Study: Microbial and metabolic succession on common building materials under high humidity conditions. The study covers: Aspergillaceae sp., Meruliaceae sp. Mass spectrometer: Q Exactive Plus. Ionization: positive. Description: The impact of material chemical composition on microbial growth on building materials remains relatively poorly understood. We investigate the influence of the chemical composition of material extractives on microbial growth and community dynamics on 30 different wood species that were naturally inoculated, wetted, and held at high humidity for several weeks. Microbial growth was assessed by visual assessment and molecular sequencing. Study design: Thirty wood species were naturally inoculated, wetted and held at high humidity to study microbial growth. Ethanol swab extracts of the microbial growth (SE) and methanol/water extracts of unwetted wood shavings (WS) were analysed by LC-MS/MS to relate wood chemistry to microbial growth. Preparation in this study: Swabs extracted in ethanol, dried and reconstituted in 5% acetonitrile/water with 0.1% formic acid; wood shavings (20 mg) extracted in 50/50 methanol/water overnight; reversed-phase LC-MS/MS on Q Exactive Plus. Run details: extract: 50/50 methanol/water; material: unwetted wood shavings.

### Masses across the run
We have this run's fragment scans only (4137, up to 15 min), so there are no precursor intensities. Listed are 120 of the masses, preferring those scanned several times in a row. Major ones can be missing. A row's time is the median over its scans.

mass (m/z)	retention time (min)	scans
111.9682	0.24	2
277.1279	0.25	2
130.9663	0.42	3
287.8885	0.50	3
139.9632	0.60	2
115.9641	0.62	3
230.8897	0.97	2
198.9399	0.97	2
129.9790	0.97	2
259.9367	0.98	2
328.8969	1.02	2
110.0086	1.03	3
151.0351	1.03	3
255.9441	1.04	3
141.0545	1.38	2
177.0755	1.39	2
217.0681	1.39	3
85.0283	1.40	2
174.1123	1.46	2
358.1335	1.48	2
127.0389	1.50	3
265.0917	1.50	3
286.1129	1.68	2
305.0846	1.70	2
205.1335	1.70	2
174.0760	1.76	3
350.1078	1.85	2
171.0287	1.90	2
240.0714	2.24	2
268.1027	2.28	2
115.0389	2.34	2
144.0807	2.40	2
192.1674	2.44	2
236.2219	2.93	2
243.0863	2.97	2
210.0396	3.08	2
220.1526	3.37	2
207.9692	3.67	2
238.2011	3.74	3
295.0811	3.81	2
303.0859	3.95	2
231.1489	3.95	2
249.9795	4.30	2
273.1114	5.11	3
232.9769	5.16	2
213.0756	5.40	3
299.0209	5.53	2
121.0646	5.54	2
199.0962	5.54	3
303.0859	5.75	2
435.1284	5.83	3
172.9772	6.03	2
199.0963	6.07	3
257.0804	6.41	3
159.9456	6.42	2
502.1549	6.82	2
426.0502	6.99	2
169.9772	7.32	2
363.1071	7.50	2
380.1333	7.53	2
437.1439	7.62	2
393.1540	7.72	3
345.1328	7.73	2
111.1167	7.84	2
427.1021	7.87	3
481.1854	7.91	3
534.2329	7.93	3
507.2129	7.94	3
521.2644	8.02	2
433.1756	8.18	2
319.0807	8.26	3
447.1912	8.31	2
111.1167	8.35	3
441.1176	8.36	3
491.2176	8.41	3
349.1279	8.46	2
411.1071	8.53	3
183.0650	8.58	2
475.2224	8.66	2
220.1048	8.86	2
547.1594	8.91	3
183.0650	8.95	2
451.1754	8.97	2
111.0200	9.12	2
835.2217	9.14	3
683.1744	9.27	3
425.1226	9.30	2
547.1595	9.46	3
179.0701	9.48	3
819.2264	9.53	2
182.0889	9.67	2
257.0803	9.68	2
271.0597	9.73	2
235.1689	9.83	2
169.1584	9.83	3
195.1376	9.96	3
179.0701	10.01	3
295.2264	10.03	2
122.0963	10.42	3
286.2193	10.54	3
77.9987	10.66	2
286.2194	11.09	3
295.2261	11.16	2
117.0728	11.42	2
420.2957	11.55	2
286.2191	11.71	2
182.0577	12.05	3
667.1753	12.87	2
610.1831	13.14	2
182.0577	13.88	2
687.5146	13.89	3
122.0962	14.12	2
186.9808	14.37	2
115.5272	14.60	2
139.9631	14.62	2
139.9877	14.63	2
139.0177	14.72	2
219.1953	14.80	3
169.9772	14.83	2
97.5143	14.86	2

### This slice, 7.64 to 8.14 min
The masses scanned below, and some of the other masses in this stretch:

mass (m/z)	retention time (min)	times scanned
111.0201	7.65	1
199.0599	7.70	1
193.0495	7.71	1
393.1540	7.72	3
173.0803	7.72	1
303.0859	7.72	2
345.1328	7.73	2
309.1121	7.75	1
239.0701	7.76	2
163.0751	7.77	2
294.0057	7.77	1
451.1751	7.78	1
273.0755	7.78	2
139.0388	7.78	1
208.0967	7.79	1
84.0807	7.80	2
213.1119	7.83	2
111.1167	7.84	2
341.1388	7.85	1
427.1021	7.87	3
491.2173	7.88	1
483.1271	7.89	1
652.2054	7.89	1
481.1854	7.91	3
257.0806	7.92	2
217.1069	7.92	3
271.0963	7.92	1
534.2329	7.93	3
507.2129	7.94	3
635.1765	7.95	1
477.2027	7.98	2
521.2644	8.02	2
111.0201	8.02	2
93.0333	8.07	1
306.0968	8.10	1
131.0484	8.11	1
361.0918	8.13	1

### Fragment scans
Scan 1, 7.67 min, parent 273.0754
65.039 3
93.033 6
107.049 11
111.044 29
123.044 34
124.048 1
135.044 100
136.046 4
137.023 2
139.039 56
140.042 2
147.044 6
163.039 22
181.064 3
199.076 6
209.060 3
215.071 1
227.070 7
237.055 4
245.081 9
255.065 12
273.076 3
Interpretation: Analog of Dihydrodaidzein (O=C1c2ccc(O)cc2OCC1c1ccc(O)cc1); mass difference +15.9949, +O. 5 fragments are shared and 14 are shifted. That gives C15H12O5 ([M+H]+). Probably an extra oxygen (hydroxylated or oxidized form); the site is not known. The link is tentative.
Annotated peaks:
- 273.076 C15H13O5+ (precursor)
- 255.065 C15H11O4+ (loss of H2O)
- 245.081 C14H13O4+ (loss of CO)
- 227.070 C14H11O3+ (loss of CH2O2)
- 215.071 C13H11O3+ (loss of C2H2O2)
- 209.060 C14H9O2+ (loss of CH2O2 + H2O)
- 199.076 C13H11O2+ (loss of C2H2O3)
- 181.064 C13H9O+ (loss of C2H4O4)
- 163.039 C9H7O3+ (loss of C6H6O2)
- 147.044 C9H7O2+ (loss of C6H6O3)
- 139.039 C7H7O3+ (loss of C8H6O2)
- 137.023 C7H5O3+ (loss of C8H8O2)
- 135.044 C8H7O2+ (loss of C7H6O3)
- 123.044 C7H7O2+ (loss of C8H6O3)
- 111.044 C6H7O2+ (loss of C9H6O3)
- 107.049 C7H7O+ (loss of C8H6O4)
- 93.033 C6H5O+ (loss of C9H8O4)

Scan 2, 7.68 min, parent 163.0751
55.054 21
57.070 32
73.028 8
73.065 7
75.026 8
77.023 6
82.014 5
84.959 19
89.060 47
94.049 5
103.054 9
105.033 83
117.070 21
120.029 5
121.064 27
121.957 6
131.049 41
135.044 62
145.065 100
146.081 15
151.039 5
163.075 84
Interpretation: Ion formula C10H11O2+; adduct and structure open.
Annotated peaks:
- 163.075 C10H11O2+ (precursor)
- 145.065 C10H9O+ (loss of H2O)
- 135.044 C8H7O2+ (loss of C2H4)
- 131.049 C9H7O+ (loss of CH4O)
- 121.064 C8H9O+ (loss of C2H2O)
- 117.070 C9H9+ (loss of CH2O2)
- 105.033 C7H5O+ (loss of C3H6O)
- 103.054 C8H7+ (loss of C2H4O2)
- 73.028 C3H5O2+ (loss of C7H6)
- 55.054 C4H7+ (loss of C6H4O2)

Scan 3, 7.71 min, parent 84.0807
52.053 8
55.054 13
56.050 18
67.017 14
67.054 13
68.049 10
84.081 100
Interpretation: Ion formula C5H10N+; adduct and structure open.
Annotated peaks:
- 84.081 C5H10N+ (precursor)
- 68.049 C4H6N+ (loss of CH4)
- 67.054 C5H7+ (loss of NH3)
- 56.050 C3H6N+ (loss of C2H4)
- 55.054 C4H7+ (loss of CH3N)

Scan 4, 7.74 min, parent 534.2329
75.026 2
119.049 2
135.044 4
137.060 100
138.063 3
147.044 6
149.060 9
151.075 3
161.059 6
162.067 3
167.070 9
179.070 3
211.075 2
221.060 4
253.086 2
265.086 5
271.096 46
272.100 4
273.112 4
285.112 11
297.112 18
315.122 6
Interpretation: Likely formula C27H32O10 ([M+NH4]+, ion C27H36NO10+). Class: Dibenzylbutane lignans.
Possible structures for C27H32O10 [M+NH4]+ (probability):
- COc1cc(C(O)C(CO)Oc2ccc(C(O)C(CO)c3ccc(O)c(OC)c3)cc2OC)ccc1O 0.44
- COc1cc(C(O)C(CO)Oc2ccc(C(O)C(CO)Oc3ccccc3OC)cc2OC)ccc1O 0.06
- none of these 0.50
Annotated peaks:
- 315.122 C18H19O5+
- 297.112 C18H17O4+
- 285.112 C17H17O4+
- 273.112 C16H17O4+
- 271.096 C16H15O4+
- 265.086 C17H13O3+
- 167.070 C9H11O3+
- 161.059 C10H9O2+
- 149.060 C9H9O2+
- 147.044 C9H7O2+
- 137.060 C8H9O2+
- 135.044 C8H7O2+

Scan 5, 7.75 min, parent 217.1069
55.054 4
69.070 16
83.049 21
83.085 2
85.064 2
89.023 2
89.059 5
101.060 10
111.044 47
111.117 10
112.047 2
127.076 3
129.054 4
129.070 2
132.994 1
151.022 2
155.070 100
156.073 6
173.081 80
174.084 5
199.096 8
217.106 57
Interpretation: Ion formula C10H17O5+; adduct and structure open.
Annotated peaks:
- 217.106 C10H17O5+ (precursor)
- 199.096 C10H15O4+ (loss of H2O)
- 173.081 C8H13O4+ (loss of C2H4O)
- 155.070 C8H11O3+ (loss of C2H6O2)
- 111.117 C8H15+ (loss of C2H2O5)
- 111.044 C6H7O2+ (loss of C4H10O3)
- 101.060 C5H9O2+ (loss of C5H8O3)
- 89.059 C4H9O2+ (loss of C6H8O3)
- 83.049 C5H7O+ (loss of C5H10O4)
- 69.070 C5H9+ (loss of C5H8O5)

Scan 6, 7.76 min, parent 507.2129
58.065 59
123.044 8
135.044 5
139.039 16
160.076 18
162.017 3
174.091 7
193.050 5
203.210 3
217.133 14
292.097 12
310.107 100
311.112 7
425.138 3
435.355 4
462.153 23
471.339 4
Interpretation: Ion formula probably C28H31N2O7+.
Annotated peaks:
- 462.153 C26H24NO7+ (loss of C2H7N)
- 310.107 C18H16NO4+ (loss of C10H15NO3)
- 292.097 C18H14NO3+
- 217.133 C13H17N2O+
- 193.050 C10H9O4+
- 174.091 C11H12NO+
- 160.076 C10H10NO+
- 139.039 C7H7O3+
- 135.044 C8H7O2+
- 123.044 C7H7O2+
- 58.065 C3H8N+

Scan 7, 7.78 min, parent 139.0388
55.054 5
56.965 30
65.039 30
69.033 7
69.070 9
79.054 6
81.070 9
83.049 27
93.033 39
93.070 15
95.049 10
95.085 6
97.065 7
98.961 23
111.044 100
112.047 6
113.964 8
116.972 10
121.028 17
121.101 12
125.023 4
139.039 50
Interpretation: Ion formula C7H7O3+; adduct and structure open.
Annotated peaks:
- 139.039 C7H7O3+ (precursor)
- 125.023 C6H5O3+ (loss of CH2)
- 121.028 C7H5O2+ (loss of H2O)
- 111.044 C6H7O2+ (loss of CO)
- 95.049 C6H7O+ (loss of CO2)
- 93.033 C6H5O+ (loss of CH2O2)
- 83.049 C5H7O+ (loss of C2O2)
- 69.033 C4H5O+ (loss of C3H2O2)
- 65.039 C5H5+ (loss of C2H2O3)
- 55.054 C4H7+ (loss of C3O3)

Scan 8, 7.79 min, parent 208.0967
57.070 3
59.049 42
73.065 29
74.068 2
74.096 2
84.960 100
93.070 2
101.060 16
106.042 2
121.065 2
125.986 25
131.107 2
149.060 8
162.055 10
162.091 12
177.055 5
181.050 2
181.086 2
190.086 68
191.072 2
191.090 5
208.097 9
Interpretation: Ion formula C11H14NO3+; adduct and structure open. This scan alone may not settle the call.
Annotated peaks:
- 208.097 C11H14NO3+ (precursor)
- 190.086 C11H12NO2+ (loss of H2O)
- 177.055 C10H9O3+ (loss of CH5N)
- 162.091 C10H12NO+ (loss of CH2O2)
- 162.055 C9H8NO2+ (loss of C2H6O)
- 149.060 C9H9O2+ (loss of C2H5NO)
- 101.060 C5H9O2+ (loss of C6H5NO)
- 73.065 C4H9O+ (loss of C7H5NO2)
- 59.049 C3H7O+ (loss of C8H7NO2)

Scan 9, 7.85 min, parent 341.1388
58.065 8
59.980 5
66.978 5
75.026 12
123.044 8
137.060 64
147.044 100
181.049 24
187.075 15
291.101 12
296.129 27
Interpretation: Ion formula probably C20H21O5+.
Possible structures for C20H20O5 [M+H]+ (probability):
- COc1cc(CCC(=O)CC(=O)C=Cc2ccc(O)cc2)ccc1O 0.16
- none of these 0.84
Annotated peaks:
- 291.101 C19H15O3+
- 187.075 C12H11O2+ (loss of C8H10O3)
- 181.049 C9H9O4+ (loss of C11H12O)
- 147.044 C9H7O2+ (loss of C11H14O3)
- 137.060 C8H9O2+
- 123.044 C7H7O2+

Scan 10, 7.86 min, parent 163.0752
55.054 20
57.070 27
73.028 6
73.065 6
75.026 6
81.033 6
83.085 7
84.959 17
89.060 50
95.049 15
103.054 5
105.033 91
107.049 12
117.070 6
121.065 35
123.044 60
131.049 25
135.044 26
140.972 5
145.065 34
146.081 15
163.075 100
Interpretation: Ion formula C10H11O2+; adduct and structure open.
Annotated peaks:
- 163.075 C10H11O2+ (precursor)
- 145.065 C10H9O+ (loss of H2O)
- 135.044 C8H7O2+ (loss of C2H4)
- 131.049 C9H7O+ (loss of CH4O)
- 123.044 C7H7O2+ (loss of C3H4)
- 121.065 C8H9O+ (loss of C2H2O)
- 117.070 C9H9+ (loss of CH2O2)
- 107.049 C7H7O+ (loss of C3H4O)
- 105.033 C7H5O+ (loss of C3H6O)
- 103.054 C8H7+ (loss of C2H4O2)
- 95.049 C6H7O+ (loss of C4H4O)
- 81.033 C5H5O+ (loss of C5H6O)
- 73.028 C3H5O2+ (loss of C7H6)
- 55.054 C4H7+ (loss of C6H4O2)

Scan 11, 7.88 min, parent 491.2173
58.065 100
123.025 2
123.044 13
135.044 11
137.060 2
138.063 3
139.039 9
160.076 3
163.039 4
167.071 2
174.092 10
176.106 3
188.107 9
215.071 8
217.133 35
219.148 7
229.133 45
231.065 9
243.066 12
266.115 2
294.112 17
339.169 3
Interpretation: Ion formula probably C28H31N2O6+.
Annotated peaks:
- 294.112 C18H16NO3+ (loss of C10H15NO3)
- 243.066 C14H11O4+
- 231.065 C13H11O4+
- 229.133 C14H17N2O+
- 219.148 C13H19N2O+
- 217.133 C13H17N2O+
- 215.071 C13H11O3+
- 188.107 C12H14NO+
- 174.092 C11H12NO+
- 163.039 C9H7O3+
- 139.039 C7H7O3+
- 135.044 C8H7O2+
- 123.044 C7H7O2+
- 58.065 C3H8N+

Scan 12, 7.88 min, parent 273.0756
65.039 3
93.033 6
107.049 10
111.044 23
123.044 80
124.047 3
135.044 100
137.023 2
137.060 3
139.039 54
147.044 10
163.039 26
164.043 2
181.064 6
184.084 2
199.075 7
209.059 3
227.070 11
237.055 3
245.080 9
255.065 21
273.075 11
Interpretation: Likely formula C15H12O5 ([M+H]+, ion C15H13O5+).
Annotated peaks:
- 273.075 C15H13O5+ (precursor)
- 255.065 C15H11O4+ (loss of H2O)
- 245.080 C14H13O4+ (loss of CO)
- 227.070 C14H11O3+ (loss of CH2O2)
- 199.075 C13H11O2+ (loss of C2H2O3)
- 181.064 C13H9O+ (loss of C2H4O4)
- 163.039 C9H7O3+ (loss of C6H6O2)
- 147.044 C9H7O2+ (loss of C6H6O3)
- 139.039 C7H7O3+ (loss of C8H6O2)
- 135.044 C8H7O2+ (loss of C7H6O3)
- 123.044 C7H7O2+ (loss of C8H6O3)
- 111.044 C6H7O2+ (loss of C9H6O3)
- 107.049 C7H7O+ (loss of C8H6O4)
- 93.033 C6H5O+ (loss of C9H8O4)

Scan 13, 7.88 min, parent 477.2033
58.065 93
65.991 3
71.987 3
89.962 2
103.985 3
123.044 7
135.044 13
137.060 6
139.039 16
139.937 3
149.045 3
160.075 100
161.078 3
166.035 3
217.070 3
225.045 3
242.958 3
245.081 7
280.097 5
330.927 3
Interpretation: Ion formula probably C27H29N2O6+.
Possible structures for C27H28N2O6 [M+H]+ (probability):
- Yuremamine, CN(C)CCc1c2n(c3ccccc13)C(c1cc(O)c(O)c(O)c1)C(O)C2c1ccc(O)cc1O 0.25
- CN(C)CCc1c(C2c3ccc(O)cc3OC(c3cc(O)c(O)c(O)c3)C2O)[nH]c2ccccc12 0.08
- none of these 0.67
Annotated peaks:
- 280.097 C17H14NO3+ (loss of C10H15NO3)
- 245.081 C14H13O4+
- 160.075 C10H10NO+
- 139.039 C7H7O3+
- 137.060 C8H9O2+
- 135.044 C8H7O2+
- 123.044 C7H7O2+
- 58.065 C3H8N+

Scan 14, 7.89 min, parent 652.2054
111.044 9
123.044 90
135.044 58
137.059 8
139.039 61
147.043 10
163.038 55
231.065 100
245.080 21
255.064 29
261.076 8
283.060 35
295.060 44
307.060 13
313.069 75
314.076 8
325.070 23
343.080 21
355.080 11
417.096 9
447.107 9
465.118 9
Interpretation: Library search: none. Formula: undetermined. By mass alone: 139.039 C7H7O3+, 123.044 C7H7O2+, 111.044 C6H7O2+.

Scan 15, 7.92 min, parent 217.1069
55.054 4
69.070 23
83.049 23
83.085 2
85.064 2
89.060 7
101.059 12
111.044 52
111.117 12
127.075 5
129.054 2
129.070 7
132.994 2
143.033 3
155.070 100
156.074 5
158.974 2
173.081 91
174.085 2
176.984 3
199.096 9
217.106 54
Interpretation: Ion formula C10H17O5+; adduct and structure open.
Annotated peaks:
- 217.106 C10H17O5+ (precursor)
- 199.096 C10H15O4+ (loss of H2O)
- 173.081 C8H13O4+ (loss of C2H4O)
- 155.070 C8H11O3+ (loss of C2H6O2)
- 127.075 C7H11O2+ (loss of C3H6O3)
- 111.117 C8H15+ (loss of C2H2O5)
- 111.044 C6H7O2+ (loss of C4H10O3)
- 101.059 C5H9O2+ (loss of C5H8O3)
- 89.060 C4H9O2+ (loss of C6H8O3)
- 83.049 C5H7O+ (loss of C5H10O4)
- 69.070 C5H9+ (loss of C5H8O5)
- 55.054 C4H7+ (loss of C6H10O5)

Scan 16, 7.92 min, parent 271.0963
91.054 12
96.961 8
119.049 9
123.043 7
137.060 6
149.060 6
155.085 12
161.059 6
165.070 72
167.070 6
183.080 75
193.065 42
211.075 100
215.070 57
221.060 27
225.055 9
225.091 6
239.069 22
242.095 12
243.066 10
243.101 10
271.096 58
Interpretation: Ion formula C16H15O4+; adduct and structure open.
Annotated peaks:
- 271.096 C16H15O4+ (precursor)
- 243.101 C15H15O3+ (loss of CO)
- 243.066 C14H11O4+ (loss of C2H4)
- 239.069 C15H11O3+ (loss of CH4O)
- 225.091 C15H13O2+ (loss of CH2O2)
- 225.055 C14H9O3+ (loss of C2H6O)
- 221.060 C15H9O2+
- 215.070 C13H11O3+ (loss of C3H4O)
- 211.075 C14H11O2+ (loss of C2H4O2)
- 193.065 C14H9O+ (loss of C2H6O3)
- 183.080 C13H11O+ (loss of C3H4O3)
- 167.070 C9H11O3+ (loss of C7H4O)
- 165.070 C13H9+ (loss of C3H6O4)
- 161.059 C10H9O2+ (loss of C6H6O2)
- 155.085 C12H11+ (loss of C4H4O4)
- 149.060 C9H9O2+ (loss of C7H6O2)
- 137.060 C8H9O2+ (loss of C8H6O2)
- 123.043 C7H7O2+ (loss of C9H8O2)
- 119.049 C8H7O+ (loss of C8H8O3)
- 91.054 C7H7+ (loss of C9H8O4)

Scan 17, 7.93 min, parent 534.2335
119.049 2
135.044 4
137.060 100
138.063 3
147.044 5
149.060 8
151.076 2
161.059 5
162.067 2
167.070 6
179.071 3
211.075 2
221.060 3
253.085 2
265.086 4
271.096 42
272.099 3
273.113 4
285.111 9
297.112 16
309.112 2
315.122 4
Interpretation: Likely formula C27H32O10 ([M+NH4]+, ion C27H36NO10+). Class: Dibenzylbutane lignans.
Possible structures for C27H32O10 [M+NH4]+ (probability):
- COc1cc(C(O)C(CO)Oc2ccc(C(O)C(CO)c3ccc(O)c(OC)c3)cc2OC)ccc1O 0.44
- COc1cc(C(O)C(CO)Oc2ccc(C(O)C(CO)Oc3ccccc3OC)cc2OC)ccc1O 0.06
- none of these 0.50
Annotated peaks:
- 315.122 C18H19O5+
- 297.112 C18H17O4+
- 285.111 C17H17O4+
- 271.096 C16H15O4+
- 265.086 C17H13O3+
- 167.070 C9H11O3+
- 161.059 C10H9O2+
- 149.060 C9H9O2+
- 147.044 C9H7O2+
- 137.060 C8H9O2+

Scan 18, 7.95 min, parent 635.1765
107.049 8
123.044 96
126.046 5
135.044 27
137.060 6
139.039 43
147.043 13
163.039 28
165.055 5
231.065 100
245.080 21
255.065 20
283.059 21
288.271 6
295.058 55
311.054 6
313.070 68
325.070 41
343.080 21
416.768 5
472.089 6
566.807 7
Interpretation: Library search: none. Formula: undetermined. By mass alone: 139.039 C7H7O3+, 123.044 C7H7O2+.

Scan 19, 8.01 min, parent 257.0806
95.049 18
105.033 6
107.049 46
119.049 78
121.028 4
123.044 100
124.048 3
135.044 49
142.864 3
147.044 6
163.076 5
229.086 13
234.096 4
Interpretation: Likely formula C15H12O4 ([M+H]+, ion C15H13O4+).
Annotated peaks:
- 229.086 C14H13O3+ (loss of CO)
- 147.044 C9H7O2+ (loss of C6H6O2)
- 135.044 C8H7O2+ (loss of C7H6O2)
- 123.044 C7H7O2+ (loss of C8H6O2)
- 119.049 C8H7O+ (loss of C7H6O3)
- 107.049 C7H7O+ (loss of C8H6O3)
- 105.033 C7H5O+ (loss of C8H8O3)
- 95.049 C6H7O+ (loss of C9H6O3)

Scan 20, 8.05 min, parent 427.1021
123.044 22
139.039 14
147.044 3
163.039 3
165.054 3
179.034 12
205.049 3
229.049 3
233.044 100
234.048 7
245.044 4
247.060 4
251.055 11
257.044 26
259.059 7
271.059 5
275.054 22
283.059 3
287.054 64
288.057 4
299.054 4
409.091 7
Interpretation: Ion formula C22H19O9+; adduct and structure open.
Annotated peaks:
- 409.091 C22H17O8+ (loss of H2O)
- 287.054 C15H11O6+ (loss of C7H8O3)
- 275.054 C14H11O6+ (loss of C8H8O3)
- 271.059 C15H11O5+ (loss of C7H8O4)
- 259.059 C14H11O5+ (loss of C8H8O4)
- 257.044 C14H9O5+ (loss of C8H10O4)
- 251.055 C12H11O6+ (loss of C10H8O3)
- 233.044 C12H9O5+ (loss of C10H10O4)
- 179.034 C9H7O4+
- 139.039 C7H7O3+
- 123.044 C7H7O2+

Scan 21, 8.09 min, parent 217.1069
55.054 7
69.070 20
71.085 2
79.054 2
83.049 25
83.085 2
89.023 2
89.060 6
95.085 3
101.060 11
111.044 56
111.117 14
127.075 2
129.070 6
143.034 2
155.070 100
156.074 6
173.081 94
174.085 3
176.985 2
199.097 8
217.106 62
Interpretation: Ion formula C10H17O5+; adduct and structure open.
Annotated peaks:
- 217.106 C10H17O5+ (precursor)
- 199.097 C10H15O4+ (loss of H2O)
- 173.081 C8H13O4+ (loss of C2H4O)
- 155.070 C8H11O3+ (loss of C2H6O2)
- 111.117 C8H15+ (loss of C2H2O5)
- 111.044 C6H7O2+ (loss of C4H10O3)
- 101.060 C5H9O2+ (loss of C5H8O3)
- 89.060 C4H9O2+ (loss of C6H8O3)
- 83.049 C5H7O+ (loss of C5H10O4)
- 69.070 C5H9+ (loss of C5H8O5)
- 55.054 C4H7+ (loss of C6H10O5)

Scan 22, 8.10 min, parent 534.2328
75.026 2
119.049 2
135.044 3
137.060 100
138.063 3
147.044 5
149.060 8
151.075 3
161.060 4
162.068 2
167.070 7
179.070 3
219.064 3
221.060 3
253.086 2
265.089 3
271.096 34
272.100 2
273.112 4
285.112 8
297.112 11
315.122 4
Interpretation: Likely formula C27H32O10 ([M+NH4]+, ion C27H36NO10+). Class: Dibenzylbutane lignans.
Possible structures for C27H32O10 [M+NH4]+ (probability):
- COc1cc(C(O)C(CO)Oc2ccc(C(O)C(CO)c3ccc(O)c(OC)c3)cc2OC)ccc1O 0.44
- COc1cc(C(O)C(CO)Oc2ccc(C(O)C(CO)Oc3ccccc3OC)cc2OC)ccc1O 0.06
- none of these 0.50
Annotated peaks:
- 315.122 C18H19O5+
- 297.112 C18H17O4+
- 285.112 C17H17O4+
- 271.096 C16H15O4+
- 167.070 C9H11O3+
- 161.060 C10H9O2+
- 149.060 C9H9O2+
- 147.044 C9H7O2+
- 137.060 C8H9O2+

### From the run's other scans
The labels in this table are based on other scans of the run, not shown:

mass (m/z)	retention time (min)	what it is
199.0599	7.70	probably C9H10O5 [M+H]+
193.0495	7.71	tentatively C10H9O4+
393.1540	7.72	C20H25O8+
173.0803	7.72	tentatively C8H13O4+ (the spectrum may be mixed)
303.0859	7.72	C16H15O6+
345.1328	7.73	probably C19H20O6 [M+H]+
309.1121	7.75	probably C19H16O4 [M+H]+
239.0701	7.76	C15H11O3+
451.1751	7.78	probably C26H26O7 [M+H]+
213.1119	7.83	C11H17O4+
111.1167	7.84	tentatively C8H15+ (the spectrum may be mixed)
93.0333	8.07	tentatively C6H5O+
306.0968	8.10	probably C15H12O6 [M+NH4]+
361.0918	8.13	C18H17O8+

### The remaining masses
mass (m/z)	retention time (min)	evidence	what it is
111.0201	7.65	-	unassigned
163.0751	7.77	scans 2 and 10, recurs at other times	C10H11O2+ (perhaps background, or a peak's tail)
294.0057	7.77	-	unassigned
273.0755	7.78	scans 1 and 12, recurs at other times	probably C15H12O5 [M+H]+ (perhaps background, or a peak's tail)
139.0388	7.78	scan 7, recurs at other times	C7H7O3+ (perhaps background, or a peak's tail)
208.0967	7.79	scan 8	probably C11H14NO3+
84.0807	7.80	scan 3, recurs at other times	C5H10N+ (perhaps background, or a peak's tail)
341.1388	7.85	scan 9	tentatively C20H21O5+
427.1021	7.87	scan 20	C22H19O9+
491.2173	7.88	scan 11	tentatively C28H31N2O6+
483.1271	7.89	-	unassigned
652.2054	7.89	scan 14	unassigned
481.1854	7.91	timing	probably [M+H-2H2O]+ of the molecule that gives 534.2329 (C27H32O10)
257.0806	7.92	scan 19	probably C15H12O4 [M+H]+
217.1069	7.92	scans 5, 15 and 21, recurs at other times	C10H17O5+ (perhaps background, or a peak's tail)
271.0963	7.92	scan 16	C16H15O4+
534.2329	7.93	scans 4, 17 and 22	probably C27H32O10 [M+NH4]+
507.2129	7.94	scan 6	tentatively C28H31N2O7+
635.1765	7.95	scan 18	unassigned
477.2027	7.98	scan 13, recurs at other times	tentatively C27H29N2O6+ (perhaps background, or a peak's tail)
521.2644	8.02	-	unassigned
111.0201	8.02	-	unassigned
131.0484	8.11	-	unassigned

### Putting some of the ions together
- At 7.93 min, 2 masses probably come from one molecule, C27H32O10: 534.2329 [M+NH4]+ and 481.1854 [M+H-2H2O]+.